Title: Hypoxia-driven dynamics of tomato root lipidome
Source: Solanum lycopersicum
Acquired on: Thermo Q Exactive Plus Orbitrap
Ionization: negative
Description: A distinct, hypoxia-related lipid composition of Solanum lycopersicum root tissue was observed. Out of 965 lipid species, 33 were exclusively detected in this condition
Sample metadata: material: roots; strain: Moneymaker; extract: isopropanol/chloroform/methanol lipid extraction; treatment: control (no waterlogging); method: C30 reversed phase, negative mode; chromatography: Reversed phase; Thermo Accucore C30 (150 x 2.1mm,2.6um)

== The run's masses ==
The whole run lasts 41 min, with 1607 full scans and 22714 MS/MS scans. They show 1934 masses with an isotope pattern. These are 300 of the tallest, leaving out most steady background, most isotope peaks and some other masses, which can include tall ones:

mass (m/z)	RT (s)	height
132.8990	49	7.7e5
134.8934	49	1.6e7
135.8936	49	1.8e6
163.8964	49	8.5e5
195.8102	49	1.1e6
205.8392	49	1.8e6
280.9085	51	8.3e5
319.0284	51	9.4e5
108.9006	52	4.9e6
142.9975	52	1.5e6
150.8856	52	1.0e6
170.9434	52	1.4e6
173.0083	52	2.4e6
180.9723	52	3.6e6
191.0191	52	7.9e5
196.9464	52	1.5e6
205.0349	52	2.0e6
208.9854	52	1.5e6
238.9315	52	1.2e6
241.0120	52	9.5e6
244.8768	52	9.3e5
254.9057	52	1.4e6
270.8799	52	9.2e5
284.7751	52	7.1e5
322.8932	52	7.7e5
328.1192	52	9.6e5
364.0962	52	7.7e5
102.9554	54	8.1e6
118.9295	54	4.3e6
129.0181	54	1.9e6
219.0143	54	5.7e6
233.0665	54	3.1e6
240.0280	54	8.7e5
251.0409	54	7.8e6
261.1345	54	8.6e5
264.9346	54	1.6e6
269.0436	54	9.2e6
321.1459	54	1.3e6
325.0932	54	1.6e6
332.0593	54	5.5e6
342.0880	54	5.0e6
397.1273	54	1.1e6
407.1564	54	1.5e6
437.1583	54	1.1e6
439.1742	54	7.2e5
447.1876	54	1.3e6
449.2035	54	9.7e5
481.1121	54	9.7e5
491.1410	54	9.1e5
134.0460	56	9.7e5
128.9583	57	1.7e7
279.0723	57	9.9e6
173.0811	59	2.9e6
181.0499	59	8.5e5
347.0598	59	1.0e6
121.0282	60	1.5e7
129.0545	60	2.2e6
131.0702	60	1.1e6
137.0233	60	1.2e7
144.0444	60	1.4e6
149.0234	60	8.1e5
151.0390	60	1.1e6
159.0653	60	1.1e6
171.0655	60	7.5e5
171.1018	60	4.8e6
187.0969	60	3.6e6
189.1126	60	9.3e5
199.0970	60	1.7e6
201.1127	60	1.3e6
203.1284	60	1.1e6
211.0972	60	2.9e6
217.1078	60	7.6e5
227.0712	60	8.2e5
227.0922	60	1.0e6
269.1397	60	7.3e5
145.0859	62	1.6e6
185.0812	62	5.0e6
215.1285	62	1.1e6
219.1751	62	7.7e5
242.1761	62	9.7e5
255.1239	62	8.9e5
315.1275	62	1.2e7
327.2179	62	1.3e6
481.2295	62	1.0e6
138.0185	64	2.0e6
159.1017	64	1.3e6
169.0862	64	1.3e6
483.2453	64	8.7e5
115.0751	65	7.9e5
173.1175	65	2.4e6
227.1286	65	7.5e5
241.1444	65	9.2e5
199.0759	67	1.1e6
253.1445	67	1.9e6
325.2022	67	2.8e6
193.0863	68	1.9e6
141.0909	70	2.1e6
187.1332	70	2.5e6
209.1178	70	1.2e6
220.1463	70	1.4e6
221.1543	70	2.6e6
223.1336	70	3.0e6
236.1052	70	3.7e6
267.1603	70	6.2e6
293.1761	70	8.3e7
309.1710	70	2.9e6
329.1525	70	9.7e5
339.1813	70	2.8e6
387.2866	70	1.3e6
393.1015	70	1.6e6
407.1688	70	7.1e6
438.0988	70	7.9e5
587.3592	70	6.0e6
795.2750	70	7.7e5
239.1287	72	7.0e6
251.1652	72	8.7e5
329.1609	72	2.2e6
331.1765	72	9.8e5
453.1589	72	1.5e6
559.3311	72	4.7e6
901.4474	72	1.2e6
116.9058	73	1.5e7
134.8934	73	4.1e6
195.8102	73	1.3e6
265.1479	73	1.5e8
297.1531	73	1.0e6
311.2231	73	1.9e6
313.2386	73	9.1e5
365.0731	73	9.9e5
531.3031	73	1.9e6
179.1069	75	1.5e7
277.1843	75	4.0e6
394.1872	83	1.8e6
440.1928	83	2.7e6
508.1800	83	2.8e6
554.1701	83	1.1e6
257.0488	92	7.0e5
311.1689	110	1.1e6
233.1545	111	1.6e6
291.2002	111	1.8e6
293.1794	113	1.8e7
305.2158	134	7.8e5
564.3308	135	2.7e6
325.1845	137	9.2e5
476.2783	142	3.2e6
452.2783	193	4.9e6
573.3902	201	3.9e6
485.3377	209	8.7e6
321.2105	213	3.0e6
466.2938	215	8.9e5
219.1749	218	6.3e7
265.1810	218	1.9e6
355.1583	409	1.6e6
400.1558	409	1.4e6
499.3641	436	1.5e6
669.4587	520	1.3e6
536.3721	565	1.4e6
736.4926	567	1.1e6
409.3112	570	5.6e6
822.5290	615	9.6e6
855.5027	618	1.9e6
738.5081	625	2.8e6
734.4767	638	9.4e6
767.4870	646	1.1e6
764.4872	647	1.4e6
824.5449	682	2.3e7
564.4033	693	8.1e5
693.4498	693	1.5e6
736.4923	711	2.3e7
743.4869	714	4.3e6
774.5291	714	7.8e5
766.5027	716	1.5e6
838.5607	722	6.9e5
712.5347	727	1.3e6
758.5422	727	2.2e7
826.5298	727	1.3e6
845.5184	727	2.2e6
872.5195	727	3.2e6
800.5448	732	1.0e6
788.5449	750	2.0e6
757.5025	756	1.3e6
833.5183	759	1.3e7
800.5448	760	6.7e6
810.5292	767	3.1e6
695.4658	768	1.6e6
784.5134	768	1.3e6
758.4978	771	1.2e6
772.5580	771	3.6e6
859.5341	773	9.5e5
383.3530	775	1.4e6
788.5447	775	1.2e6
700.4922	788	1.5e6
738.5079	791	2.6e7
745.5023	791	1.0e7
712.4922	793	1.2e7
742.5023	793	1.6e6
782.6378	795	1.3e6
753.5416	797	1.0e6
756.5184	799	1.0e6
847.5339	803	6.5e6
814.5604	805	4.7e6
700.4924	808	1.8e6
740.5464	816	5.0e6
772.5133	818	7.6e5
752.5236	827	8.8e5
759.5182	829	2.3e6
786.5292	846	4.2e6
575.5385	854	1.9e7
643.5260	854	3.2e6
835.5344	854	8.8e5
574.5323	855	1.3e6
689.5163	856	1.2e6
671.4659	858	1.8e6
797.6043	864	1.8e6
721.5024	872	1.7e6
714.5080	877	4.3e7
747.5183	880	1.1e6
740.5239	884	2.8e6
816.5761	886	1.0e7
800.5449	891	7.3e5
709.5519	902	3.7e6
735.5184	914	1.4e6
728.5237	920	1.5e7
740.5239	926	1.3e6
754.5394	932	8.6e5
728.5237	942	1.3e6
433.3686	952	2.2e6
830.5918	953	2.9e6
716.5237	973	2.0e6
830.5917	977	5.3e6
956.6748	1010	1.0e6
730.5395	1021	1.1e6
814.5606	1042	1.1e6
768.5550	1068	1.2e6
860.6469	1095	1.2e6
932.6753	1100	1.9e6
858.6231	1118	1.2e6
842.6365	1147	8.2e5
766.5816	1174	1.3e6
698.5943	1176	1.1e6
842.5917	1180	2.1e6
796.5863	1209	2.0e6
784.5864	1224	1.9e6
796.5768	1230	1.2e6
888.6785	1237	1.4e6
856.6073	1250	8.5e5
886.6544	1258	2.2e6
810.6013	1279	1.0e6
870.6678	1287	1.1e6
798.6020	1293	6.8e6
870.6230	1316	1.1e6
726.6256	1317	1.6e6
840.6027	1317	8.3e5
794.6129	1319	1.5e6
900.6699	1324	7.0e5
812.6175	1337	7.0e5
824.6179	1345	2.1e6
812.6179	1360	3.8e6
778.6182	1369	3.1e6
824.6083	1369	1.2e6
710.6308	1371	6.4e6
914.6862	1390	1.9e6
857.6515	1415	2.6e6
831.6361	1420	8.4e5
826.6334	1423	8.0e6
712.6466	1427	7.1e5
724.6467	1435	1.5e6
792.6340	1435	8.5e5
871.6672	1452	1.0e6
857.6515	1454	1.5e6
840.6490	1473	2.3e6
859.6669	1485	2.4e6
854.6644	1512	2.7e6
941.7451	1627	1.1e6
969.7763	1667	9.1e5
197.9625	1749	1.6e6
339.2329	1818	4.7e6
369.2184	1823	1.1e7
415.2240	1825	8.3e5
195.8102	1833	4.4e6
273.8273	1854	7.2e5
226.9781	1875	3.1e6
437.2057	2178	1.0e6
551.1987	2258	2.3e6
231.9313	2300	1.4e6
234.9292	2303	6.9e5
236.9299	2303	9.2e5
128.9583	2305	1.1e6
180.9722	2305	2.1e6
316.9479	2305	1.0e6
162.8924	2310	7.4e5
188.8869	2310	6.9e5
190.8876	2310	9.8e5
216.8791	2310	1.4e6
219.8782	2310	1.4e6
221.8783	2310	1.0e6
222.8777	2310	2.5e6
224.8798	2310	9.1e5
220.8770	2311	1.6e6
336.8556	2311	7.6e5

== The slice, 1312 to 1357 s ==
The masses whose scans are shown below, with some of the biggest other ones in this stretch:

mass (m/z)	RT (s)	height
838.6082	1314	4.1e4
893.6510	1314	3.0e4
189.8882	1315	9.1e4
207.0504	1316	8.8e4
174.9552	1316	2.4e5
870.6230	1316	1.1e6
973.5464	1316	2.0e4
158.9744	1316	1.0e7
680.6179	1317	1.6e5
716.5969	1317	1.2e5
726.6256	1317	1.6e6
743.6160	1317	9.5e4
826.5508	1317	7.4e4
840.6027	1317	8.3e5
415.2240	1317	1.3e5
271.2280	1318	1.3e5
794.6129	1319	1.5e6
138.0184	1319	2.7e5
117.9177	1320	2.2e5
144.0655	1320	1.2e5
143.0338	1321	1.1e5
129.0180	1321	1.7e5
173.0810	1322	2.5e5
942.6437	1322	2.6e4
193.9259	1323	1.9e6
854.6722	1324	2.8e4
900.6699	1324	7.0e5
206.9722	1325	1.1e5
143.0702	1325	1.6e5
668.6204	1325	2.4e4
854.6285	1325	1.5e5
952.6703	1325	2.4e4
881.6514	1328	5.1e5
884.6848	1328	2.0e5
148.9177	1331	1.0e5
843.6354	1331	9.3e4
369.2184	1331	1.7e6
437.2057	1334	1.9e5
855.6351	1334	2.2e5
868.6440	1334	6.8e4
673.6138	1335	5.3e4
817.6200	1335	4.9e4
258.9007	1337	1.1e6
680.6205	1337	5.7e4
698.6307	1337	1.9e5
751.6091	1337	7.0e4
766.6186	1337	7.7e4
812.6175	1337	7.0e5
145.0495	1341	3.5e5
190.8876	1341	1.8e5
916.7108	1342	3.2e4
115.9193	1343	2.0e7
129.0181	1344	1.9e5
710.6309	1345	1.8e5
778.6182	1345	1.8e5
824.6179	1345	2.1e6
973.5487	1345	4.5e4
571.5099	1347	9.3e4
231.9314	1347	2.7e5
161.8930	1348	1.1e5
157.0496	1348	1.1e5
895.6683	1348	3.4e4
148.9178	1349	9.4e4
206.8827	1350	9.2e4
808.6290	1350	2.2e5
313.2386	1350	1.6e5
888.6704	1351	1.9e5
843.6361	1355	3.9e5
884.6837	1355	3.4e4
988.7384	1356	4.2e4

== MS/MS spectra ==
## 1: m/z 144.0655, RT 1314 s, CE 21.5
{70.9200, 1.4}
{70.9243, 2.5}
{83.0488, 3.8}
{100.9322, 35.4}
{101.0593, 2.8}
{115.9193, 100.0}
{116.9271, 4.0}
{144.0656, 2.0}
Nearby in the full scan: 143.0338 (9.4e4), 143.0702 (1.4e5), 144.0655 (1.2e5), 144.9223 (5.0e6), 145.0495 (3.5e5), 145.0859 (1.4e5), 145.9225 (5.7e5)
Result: Reads as inorganic or metal-containing ion.

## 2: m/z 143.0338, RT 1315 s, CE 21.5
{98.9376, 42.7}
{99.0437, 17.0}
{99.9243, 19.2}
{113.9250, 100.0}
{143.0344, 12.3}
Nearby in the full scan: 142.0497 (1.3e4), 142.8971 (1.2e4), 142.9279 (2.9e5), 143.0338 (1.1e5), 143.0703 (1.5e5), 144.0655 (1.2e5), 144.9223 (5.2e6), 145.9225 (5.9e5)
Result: Reads as inorganic or metal-containing ion. The spectrum may be mixed.

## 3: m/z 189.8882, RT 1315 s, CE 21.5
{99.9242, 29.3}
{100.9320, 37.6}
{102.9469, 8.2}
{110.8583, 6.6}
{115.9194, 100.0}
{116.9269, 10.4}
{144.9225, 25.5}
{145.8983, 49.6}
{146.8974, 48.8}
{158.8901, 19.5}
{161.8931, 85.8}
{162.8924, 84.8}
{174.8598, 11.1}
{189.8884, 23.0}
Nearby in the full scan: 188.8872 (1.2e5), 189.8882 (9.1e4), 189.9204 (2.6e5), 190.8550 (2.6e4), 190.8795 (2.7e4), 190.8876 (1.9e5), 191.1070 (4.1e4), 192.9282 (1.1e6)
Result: Reads as inorganic or metal-containing ion. The spectrum may be mixed.

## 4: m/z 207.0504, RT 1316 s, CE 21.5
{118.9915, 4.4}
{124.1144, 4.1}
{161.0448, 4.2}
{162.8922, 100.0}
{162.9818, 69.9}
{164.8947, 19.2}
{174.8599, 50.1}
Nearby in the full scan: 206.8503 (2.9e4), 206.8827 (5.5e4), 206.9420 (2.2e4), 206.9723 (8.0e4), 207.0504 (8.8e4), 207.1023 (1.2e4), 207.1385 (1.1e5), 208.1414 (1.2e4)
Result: Reads as inorganic or metal-containing ion. The spectrum may be mixed.

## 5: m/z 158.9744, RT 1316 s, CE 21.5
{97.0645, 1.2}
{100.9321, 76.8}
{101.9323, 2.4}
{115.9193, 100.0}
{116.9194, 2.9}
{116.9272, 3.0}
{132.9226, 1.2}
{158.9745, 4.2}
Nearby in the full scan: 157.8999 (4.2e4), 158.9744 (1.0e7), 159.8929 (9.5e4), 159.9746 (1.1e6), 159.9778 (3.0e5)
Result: Reads as inorganic or metal-containing ion.

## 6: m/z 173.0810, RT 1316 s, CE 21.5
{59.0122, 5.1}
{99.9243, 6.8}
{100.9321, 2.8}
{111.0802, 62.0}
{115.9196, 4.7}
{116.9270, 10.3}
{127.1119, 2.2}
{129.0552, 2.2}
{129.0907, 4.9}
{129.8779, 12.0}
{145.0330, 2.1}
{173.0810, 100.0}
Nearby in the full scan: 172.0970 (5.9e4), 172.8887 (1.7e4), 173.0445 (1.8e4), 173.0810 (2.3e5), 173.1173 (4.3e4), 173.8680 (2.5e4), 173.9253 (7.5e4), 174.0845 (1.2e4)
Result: Reads as inorganic or metal-containing ion. A better scan would help confirm this.

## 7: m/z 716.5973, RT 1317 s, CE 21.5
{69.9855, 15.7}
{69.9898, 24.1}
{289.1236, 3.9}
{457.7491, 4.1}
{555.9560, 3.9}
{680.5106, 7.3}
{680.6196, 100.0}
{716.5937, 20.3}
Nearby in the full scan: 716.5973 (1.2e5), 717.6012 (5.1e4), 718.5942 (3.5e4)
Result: Probably Cer 42:1;O4, C42H83NO5, as [M+Cl]-. This ion alone may not settle the call.
Fragment ions:
m/z 680.6196 C42H82NO5- loss of HCl
m/z 716.5937 precursor

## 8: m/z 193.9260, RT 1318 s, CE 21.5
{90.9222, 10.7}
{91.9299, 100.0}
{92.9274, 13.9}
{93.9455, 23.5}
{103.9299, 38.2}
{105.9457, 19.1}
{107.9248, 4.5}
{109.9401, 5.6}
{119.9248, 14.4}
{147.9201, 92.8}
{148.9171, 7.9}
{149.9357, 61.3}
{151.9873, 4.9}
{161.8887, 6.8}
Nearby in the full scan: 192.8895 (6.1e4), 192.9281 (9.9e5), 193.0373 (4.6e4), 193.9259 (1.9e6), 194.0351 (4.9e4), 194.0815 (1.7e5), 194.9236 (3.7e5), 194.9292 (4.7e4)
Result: Reads as inorganic or metal-containing ion.

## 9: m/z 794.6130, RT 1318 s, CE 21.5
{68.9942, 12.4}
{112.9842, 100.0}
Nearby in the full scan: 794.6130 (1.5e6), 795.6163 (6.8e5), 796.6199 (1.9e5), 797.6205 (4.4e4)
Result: Elutes with scan 7, and together they fit one molecule, C42H83NO5, as [M+Cl]- there and [M+CF3COO]- here. Without that clue: Tentative composition C44H85NNaO9-. This ion alone may not settle the call.

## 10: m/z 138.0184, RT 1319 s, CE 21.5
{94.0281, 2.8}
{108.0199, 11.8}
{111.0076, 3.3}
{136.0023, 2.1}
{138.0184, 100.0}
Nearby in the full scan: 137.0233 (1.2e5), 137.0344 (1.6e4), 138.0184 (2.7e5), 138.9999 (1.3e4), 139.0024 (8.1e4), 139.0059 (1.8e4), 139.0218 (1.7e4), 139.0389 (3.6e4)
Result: Reads as inorganic or metal-containing ion. A better scan would help confirm this.

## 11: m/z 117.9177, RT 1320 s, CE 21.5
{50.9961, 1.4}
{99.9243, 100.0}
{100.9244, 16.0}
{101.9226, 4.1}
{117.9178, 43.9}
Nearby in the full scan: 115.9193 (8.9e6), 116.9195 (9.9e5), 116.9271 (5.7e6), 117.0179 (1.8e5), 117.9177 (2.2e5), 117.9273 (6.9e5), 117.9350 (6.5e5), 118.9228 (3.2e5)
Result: Reads as inorganic or metal-containing ion. A better scan would help confirm this. The spectrum may be mixed.

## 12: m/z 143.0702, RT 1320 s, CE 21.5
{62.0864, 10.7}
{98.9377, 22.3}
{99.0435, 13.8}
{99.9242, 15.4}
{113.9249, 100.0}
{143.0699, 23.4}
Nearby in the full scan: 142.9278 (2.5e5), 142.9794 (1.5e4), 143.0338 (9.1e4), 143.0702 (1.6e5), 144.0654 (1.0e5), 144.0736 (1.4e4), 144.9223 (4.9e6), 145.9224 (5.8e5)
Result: Reads as inorganic or metal-containing ion. The spectrum may be mixed.

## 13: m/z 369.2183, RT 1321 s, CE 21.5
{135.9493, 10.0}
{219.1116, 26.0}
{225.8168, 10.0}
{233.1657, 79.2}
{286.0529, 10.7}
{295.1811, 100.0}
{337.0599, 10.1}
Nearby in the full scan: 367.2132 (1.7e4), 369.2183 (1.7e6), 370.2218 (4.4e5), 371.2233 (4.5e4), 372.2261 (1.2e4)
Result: Tentative composition C22H29N2O3-. A better scan would help confirm this.
Fragment ions:
m/z 233.1657 C14H21N2O-
m/z 295.1811 C19H23N2O- loss of C3H6O2

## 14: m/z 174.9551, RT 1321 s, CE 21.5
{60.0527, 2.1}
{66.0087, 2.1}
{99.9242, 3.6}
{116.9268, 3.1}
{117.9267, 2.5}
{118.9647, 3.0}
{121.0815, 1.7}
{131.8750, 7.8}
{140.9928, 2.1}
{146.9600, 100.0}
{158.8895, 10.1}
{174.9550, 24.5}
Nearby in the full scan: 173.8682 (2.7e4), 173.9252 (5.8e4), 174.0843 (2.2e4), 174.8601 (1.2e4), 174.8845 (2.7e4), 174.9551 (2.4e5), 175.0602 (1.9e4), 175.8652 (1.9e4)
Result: Reads as inorganic or metal-containing ion. A better scan would help confirm this.

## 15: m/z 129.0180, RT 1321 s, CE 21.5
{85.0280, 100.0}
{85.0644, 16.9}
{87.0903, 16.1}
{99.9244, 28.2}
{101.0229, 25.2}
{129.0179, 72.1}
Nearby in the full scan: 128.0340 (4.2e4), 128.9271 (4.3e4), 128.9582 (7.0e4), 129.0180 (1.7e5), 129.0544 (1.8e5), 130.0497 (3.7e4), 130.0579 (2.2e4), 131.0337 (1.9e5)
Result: Reads as inorganic or metal-containing ion. A better scan would help confirm this. The spectrum may be mixed.

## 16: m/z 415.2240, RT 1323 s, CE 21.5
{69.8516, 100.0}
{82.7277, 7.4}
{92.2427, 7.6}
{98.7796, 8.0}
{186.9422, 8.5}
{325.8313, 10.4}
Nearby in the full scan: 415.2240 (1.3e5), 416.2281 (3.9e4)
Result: Tentative composition C23H31N2O5-. This ion alone may not settle the call. Some main peaks are unassigned, so the spectrum may be mixed.

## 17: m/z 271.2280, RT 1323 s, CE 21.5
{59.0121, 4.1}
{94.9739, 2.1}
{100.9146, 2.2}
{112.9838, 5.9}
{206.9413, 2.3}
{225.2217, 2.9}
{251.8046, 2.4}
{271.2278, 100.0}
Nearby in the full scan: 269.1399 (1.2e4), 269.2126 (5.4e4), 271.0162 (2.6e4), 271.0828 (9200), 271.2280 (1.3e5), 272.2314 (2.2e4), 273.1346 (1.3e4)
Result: Tentative composition C16H31O3-.

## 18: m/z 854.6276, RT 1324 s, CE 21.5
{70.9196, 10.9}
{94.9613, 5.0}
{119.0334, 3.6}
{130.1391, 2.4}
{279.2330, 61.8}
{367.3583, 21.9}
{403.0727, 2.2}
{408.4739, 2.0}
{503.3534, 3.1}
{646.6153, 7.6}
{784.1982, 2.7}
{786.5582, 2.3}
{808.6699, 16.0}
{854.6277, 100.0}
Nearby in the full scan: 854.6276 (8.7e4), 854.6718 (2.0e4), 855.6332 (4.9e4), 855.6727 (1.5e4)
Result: Tentative composition C48H89NO9P-.
Fragment ions:
m/z 279.2330 C18H31O2-
m/z 367.3583 C24H47O2-
m/z 646.6153 C42H80NO3-
m/z 854.6277 precursor

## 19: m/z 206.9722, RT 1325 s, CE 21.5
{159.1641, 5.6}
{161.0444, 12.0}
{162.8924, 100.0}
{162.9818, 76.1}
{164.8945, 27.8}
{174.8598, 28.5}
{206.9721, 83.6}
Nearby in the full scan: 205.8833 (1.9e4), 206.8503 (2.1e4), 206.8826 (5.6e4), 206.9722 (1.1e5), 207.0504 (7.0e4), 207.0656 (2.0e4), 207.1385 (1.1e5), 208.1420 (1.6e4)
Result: Reads as inorganic or metal-containing ion. The spectrum may be mixed.

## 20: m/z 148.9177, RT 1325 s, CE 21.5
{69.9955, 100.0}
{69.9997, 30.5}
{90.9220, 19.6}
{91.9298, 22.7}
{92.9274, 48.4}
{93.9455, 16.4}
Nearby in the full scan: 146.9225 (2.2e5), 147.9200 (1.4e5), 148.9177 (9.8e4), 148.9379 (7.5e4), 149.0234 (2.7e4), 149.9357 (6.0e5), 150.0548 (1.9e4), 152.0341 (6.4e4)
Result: Reads as inorganic or metal-containing ion. The spectrum may be mixed.

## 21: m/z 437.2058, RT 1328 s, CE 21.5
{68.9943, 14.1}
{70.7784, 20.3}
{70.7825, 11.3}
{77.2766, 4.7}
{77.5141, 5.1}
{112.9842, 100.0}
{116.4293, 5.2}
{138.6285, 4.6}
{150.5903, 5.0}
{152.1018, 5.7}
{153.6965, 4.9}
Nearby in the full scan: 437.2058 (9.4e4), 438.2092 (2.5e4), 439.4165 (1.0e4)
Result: Tentative composition C23H30N2NaO5-. This ion alone may not settle the call.

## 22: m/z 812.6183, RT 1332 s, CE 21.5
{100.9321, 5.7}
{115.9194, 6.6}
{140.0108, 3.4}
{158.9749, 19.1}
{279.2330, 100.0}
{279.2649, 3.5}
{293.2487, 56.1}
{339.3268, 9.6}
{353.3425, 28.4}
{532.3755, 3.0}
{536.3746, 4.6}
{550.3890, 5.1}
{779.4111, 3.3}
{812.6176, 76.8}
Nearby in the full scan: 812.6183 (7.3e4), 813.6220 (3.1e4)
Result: phosphatidylethanolamine; PE 41:2; C46H88NO8P; [M-H]-. Sum composition; the individual chains are not resolved.
Fragment ions:
m/z 279.2330 C18H31O2-
m/z 293.2487 C19H33O2-
m/z 339.3268 C22H43O2-
m/z 353.3425 C23H45O2-
m/z 550.3890 C28H57NO7P-
m/z 812.6176 precursor

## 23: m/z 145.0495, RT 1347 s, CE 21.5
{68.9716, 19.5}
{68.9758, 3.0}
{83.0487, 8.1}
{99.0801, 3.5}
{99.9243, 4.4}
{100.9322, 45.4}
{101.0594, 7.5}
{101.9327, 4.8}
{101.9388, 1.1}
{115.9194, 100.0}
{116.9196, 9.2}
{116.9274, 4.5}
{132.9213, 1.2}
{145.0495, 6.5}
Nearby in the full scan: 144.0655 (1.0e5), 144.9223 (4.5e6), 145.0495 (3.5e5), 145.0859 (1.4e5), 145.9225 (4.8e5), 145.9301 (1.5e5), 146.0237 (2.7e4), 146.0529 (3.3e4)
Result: Reads as inorganic or metal-containing ion. The spectrum may be mixed.

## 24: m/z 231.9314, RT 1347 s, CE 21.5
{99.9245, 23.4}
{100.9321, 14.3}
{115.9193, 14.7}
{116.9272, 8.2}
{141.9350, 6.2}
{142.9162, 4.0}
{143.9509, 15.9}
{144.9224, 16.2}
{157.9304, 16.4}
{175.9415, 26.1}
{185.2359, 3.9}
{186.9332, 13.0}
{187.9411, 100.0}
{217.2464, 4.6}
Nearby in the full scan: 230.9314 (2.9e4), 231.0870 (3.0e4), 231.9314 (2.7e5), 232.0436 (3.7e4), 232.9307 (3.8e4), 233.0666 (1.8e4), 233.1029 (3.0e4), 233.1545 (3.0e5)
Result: Reads as inorganic or metal-containing ion.

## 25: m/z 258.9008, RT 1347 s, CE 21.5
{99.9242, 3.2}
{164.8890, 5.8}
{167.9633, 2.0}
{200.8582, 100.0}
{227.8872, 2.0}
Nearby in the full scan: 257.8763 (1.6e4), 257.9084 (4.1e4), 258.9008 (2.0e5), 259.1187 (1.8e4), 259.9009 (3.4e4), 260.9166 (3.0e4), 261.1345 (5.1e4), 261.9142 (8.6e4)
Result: Reads as inorganic or metal-containing ion. A better scan would help confirm this.

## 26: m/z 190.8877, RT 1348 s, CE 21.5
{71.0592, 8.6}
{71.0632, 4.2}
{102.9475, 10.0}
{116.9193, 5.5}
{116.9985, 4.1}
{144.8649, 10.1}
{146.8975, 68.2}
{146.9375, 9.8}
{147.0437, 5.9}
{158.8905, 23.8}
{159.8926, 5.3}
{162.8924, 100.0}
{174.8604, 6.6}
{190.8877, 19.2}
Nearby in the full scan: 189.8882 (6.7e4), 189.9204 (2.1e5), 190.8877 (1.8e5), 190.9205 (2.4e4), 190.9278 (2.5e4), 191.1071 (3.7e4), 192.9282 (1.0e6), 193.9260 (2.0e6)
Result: Reads as inorganic or metal-containing ion.

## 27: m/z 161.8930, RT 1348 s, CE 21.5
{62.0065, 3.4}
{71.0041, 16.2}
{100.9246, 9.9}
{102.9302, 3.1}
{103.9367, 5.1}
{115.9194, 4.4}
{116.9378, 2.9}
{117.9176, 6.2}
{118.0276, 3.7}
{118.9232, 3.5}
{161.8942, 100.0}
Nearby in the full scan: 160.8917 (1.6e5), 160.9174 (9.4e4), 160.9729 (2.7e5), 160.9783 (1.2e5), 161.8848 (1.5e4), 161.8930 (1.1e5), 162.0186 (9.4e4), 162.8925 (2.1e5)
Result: Reads as inorganic or metal-containing ion. The spectrum may be mixed.

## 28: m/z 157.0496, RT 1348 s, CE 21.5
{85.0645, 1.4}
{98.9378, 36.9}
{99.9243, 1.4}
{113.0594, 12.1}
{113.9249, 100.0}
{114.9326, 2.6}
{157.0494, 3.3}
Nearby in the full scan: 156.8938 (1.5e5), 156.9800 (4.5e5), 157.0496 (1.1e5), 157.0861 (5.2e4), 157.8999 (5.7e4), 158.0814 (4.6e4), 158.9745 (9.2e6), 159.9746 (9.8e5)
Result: Reads as inorganic or metal-containing ion. The spectrum may be mixed.

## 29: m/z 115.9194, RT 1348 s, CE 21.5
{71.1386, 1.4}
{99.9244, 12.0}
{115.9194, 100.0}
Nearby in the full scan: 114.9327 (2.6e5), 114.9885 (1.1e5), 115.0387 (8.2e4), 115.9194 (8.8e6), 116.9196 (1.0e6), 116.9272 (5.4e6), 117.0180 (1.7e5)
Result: Reads as inorganic or metal-containing ion. A better scan would help confirm this.

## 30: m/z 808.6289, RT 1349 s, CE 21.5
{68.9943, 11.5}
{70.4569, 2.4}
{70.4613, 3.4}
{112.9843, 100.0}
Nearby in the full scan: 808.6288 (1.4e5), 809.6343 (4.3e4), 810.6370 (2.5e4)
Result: Tentative composition C45H87NNaO9-. This ion alone may not settle the call.

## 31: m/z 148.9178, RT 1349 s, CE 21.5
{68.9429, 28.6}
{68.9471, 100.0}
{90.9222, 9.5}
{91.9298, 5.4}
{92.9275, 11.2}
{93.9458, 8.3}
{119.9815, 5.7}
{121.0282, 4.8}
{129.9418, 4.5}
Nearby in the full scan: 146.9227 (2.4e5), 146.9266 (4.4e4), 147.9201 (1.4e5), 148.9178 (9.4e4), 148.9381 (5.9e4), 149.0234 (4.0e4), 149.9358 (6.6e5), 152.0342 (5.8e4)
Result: Reads as inorganic or metal-containing ion. A better scan would help confirm this. The spectrum may be mixed.

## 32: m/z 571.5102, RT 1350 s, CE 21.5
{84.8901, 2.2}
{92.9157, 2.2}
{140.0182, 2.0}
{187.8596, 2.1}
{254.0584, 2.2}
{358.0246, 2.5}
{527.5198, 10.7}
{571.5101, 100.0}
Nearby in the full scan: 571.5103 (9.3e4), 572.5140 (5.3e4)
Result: Reads as inorganic or metal-containing ion.

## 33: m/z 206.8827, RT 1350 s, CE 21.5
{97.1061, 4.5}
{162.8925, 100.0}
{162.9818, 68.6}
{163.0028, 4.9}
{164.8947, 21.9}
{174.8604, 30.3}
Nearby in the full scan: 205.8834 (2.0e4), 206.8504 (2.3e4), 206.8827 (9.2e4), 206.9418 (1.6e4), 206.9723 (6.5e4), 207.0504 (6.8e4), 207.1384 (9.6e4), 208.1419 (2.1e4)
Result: Reads as inorganic or metal-containing ion. The spectrum may be mixed.

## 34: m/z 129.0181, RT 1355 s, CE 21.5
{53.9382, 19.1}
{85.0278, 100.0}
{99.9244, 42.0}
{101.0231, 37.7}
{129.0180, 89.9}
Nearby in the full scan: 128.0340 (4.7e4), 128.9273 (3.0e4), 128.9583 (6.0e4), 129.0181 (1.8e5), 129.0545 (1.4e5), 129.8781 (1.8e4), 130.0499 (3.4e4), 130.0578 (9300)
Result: Reads as inorganic or metal-containing ion. A better scan would help confirm this. The spectrum may be mixed.

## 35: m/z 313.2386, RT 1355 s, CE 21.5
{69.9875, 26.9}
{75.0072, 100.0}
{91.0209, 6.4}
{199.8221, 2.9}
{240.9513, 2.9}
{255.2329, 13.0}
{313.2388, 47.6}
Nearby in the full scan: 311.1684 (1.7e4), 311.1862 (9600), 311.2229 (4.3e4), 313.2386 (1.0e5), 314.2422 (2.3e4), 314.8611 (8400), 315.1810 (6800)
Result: Likely formula C18H34O4 ([M-H]-, ion C18H33O4-). Some main peaks are unassigned, so the spectrum may be mixed.

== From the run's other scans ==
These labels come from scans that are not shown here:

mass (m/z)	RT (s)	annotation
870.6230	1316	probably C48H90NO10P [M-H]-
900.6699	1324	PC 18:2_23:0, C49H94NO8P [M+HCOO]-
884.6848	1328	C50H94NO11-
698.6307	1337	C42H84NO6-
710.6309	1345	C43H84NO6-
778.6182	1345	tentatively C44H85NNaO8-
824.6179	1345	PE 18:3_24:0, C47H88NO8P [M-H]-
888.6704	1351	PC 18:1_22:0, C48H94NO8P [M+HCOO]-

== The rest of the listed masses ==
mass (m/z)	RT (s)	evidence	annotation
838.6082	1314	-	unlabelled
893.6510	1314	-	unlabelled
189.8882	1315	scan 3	probably an inorganic or metal-containing ion
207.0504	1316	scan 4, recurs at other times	probably an inorganic or metal-containing ion (perhaps background, or a peak's tail)
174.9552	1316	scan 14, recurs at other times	probably an inorganic or metal-containing ion (perhaps background, or a peak's tail)
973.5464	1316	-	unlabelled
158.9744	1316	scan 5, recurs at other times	probably an inorganic or metal-containing ion (perhaps background, or a peak's tail)
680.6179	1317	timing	probably [M-H]- of the molecule that gives 716.5969 (likely Cer 42:1;O4)
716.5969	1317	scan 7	likely Cer 42:1;O4, C42H83NO5 [M+Cl]-
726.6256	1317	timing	probably [M+HCOO]- of the molecule that gives 716.5969 (likely Cer 42:1;O4)
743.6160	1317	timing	probably [M+NO3]- of the molecule that gives 716.5969 (likely Cer 42:1;O4)
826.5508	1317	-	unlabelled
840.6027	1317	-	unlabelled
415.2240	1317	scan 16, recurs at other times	tentatively C23H31N2O5- (the spectrum may be mixed) (perhaps background, or a peak's tail)
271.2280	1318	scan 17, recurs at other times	tentatively C16H31O3- (perhaps background, or a peak's tail)
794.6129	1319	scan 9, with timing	tentatively C44H85NNaO9-, though it may just be [M+CF3COO]- of the molecule that gives 716.5969 (likely Cer 42:1;O4)
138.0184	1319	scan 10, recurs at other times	probably an inorganic or metal-containing ion (perhaps background, or a peak's tail)
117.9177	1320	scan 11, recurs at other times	probably an inorganic or metal-containing ion (perhaps background, or a peak's tail)
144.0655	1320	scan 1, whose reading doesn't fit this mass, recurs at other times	unlabelled (perhaps background, or a peak's tail)
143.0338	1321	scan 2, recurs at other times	probably an inorganic or metal-containing ion (perhaps background, or a peak's tail)
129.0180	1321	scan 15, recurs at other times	probably an inorganic or metal-containing ion (perhaps background, or a peak's tail)
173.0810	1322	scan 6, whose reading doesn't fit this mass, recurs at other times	unlabelled (perhaps background, or a peak's tail)
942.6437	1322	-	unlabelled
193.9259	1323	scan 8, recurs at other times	probably an inorganic or metal-containing ion (perhaps background, or a peak's tail)
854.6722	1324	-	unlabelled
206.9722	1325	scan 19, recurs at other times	probably an inorganic or metal-containing ion (perhaps background, or a peak's tail)
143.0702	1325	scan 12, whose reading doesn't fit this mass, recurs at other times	unlabelled (perhaps background, or a peak's tail)
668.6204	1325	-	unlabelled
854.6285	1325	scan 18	tentatively C48H89NO9P-
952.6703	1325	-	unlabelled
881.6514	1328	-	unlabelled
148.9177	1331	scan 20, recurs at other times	probably an inorganic or metal-containing ion (perhaps background, or a peak's tail)
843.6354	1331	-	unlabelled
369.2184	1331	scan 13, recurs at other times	tentatively C22H29N2O3- (perhaps background, or a peak's tail)
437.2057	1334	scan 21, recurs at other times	tentatively C23H30N2NaO5- (perhaps background, or a peak's tail)
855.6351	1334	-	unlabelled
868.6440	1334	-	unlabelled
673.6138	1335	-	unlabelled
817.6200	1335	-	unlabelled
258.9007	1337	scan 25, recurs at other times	probably an inorganic or metal-containing ion (perhaps background, or a peak's tail)
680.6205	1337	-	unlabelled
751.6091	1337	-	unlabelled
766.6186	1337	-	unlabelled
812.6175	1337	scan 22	PE 41:2, C46H88NO8P [M-H]-
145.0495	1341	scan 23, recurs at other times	probably an inorganic or metal-containing ion (perhaps background, or a peak's tail)
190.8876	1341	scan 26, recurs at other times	probably an inorganic or metal-containing ion (perhaps background, or a peak's tail)
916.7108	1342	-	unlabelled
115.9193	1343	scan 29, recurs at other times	probably an inorganic or metal-containing ion (perhaps background, or a peak's tail)
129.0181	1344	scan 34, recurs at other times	probably an inorganic or metal-containing ion (perhaps background, or a peak's tail)
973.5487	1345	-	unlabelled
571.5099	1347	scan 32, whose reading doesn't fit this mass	unlabelled
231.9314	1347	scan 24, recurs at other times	probably an inorganic or metal-containing ion (perhaps background, or a peak's tail)
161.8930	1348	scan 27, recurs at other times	probably an inorganic or metal-containing ion (perhaps background, or a peak's tail)
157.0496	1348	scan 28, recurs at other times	probably an inorganic or metal-containing ion (perhaps background, or a peak's tail)
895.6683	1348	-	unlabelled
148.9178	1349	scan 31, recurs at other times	probably an inorganic or metal-containing ion (perhaps background, or a peak's tail)
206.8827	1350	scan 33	probably an inorganic or metal-containing ion
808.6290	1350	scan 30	tentatively C45H87NNaO9-
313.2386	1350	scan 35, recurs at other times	probably C18H34O4 [M-H]- (the spectrum may be mixed) (perhaps background, or a peak's tail)
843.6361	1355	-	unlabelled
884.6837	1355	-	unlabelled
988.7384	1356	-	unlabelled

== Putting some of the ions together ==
- At 1317 s, 4 masses probably come from one molecule, likely Cer 42:1;O4 (C42H83NO5): 716.5969 [M+Cl]-, 680.6179 [M-H]-, 726.6256 [M+HCOO]- and 743.6160 [M+NO3]-.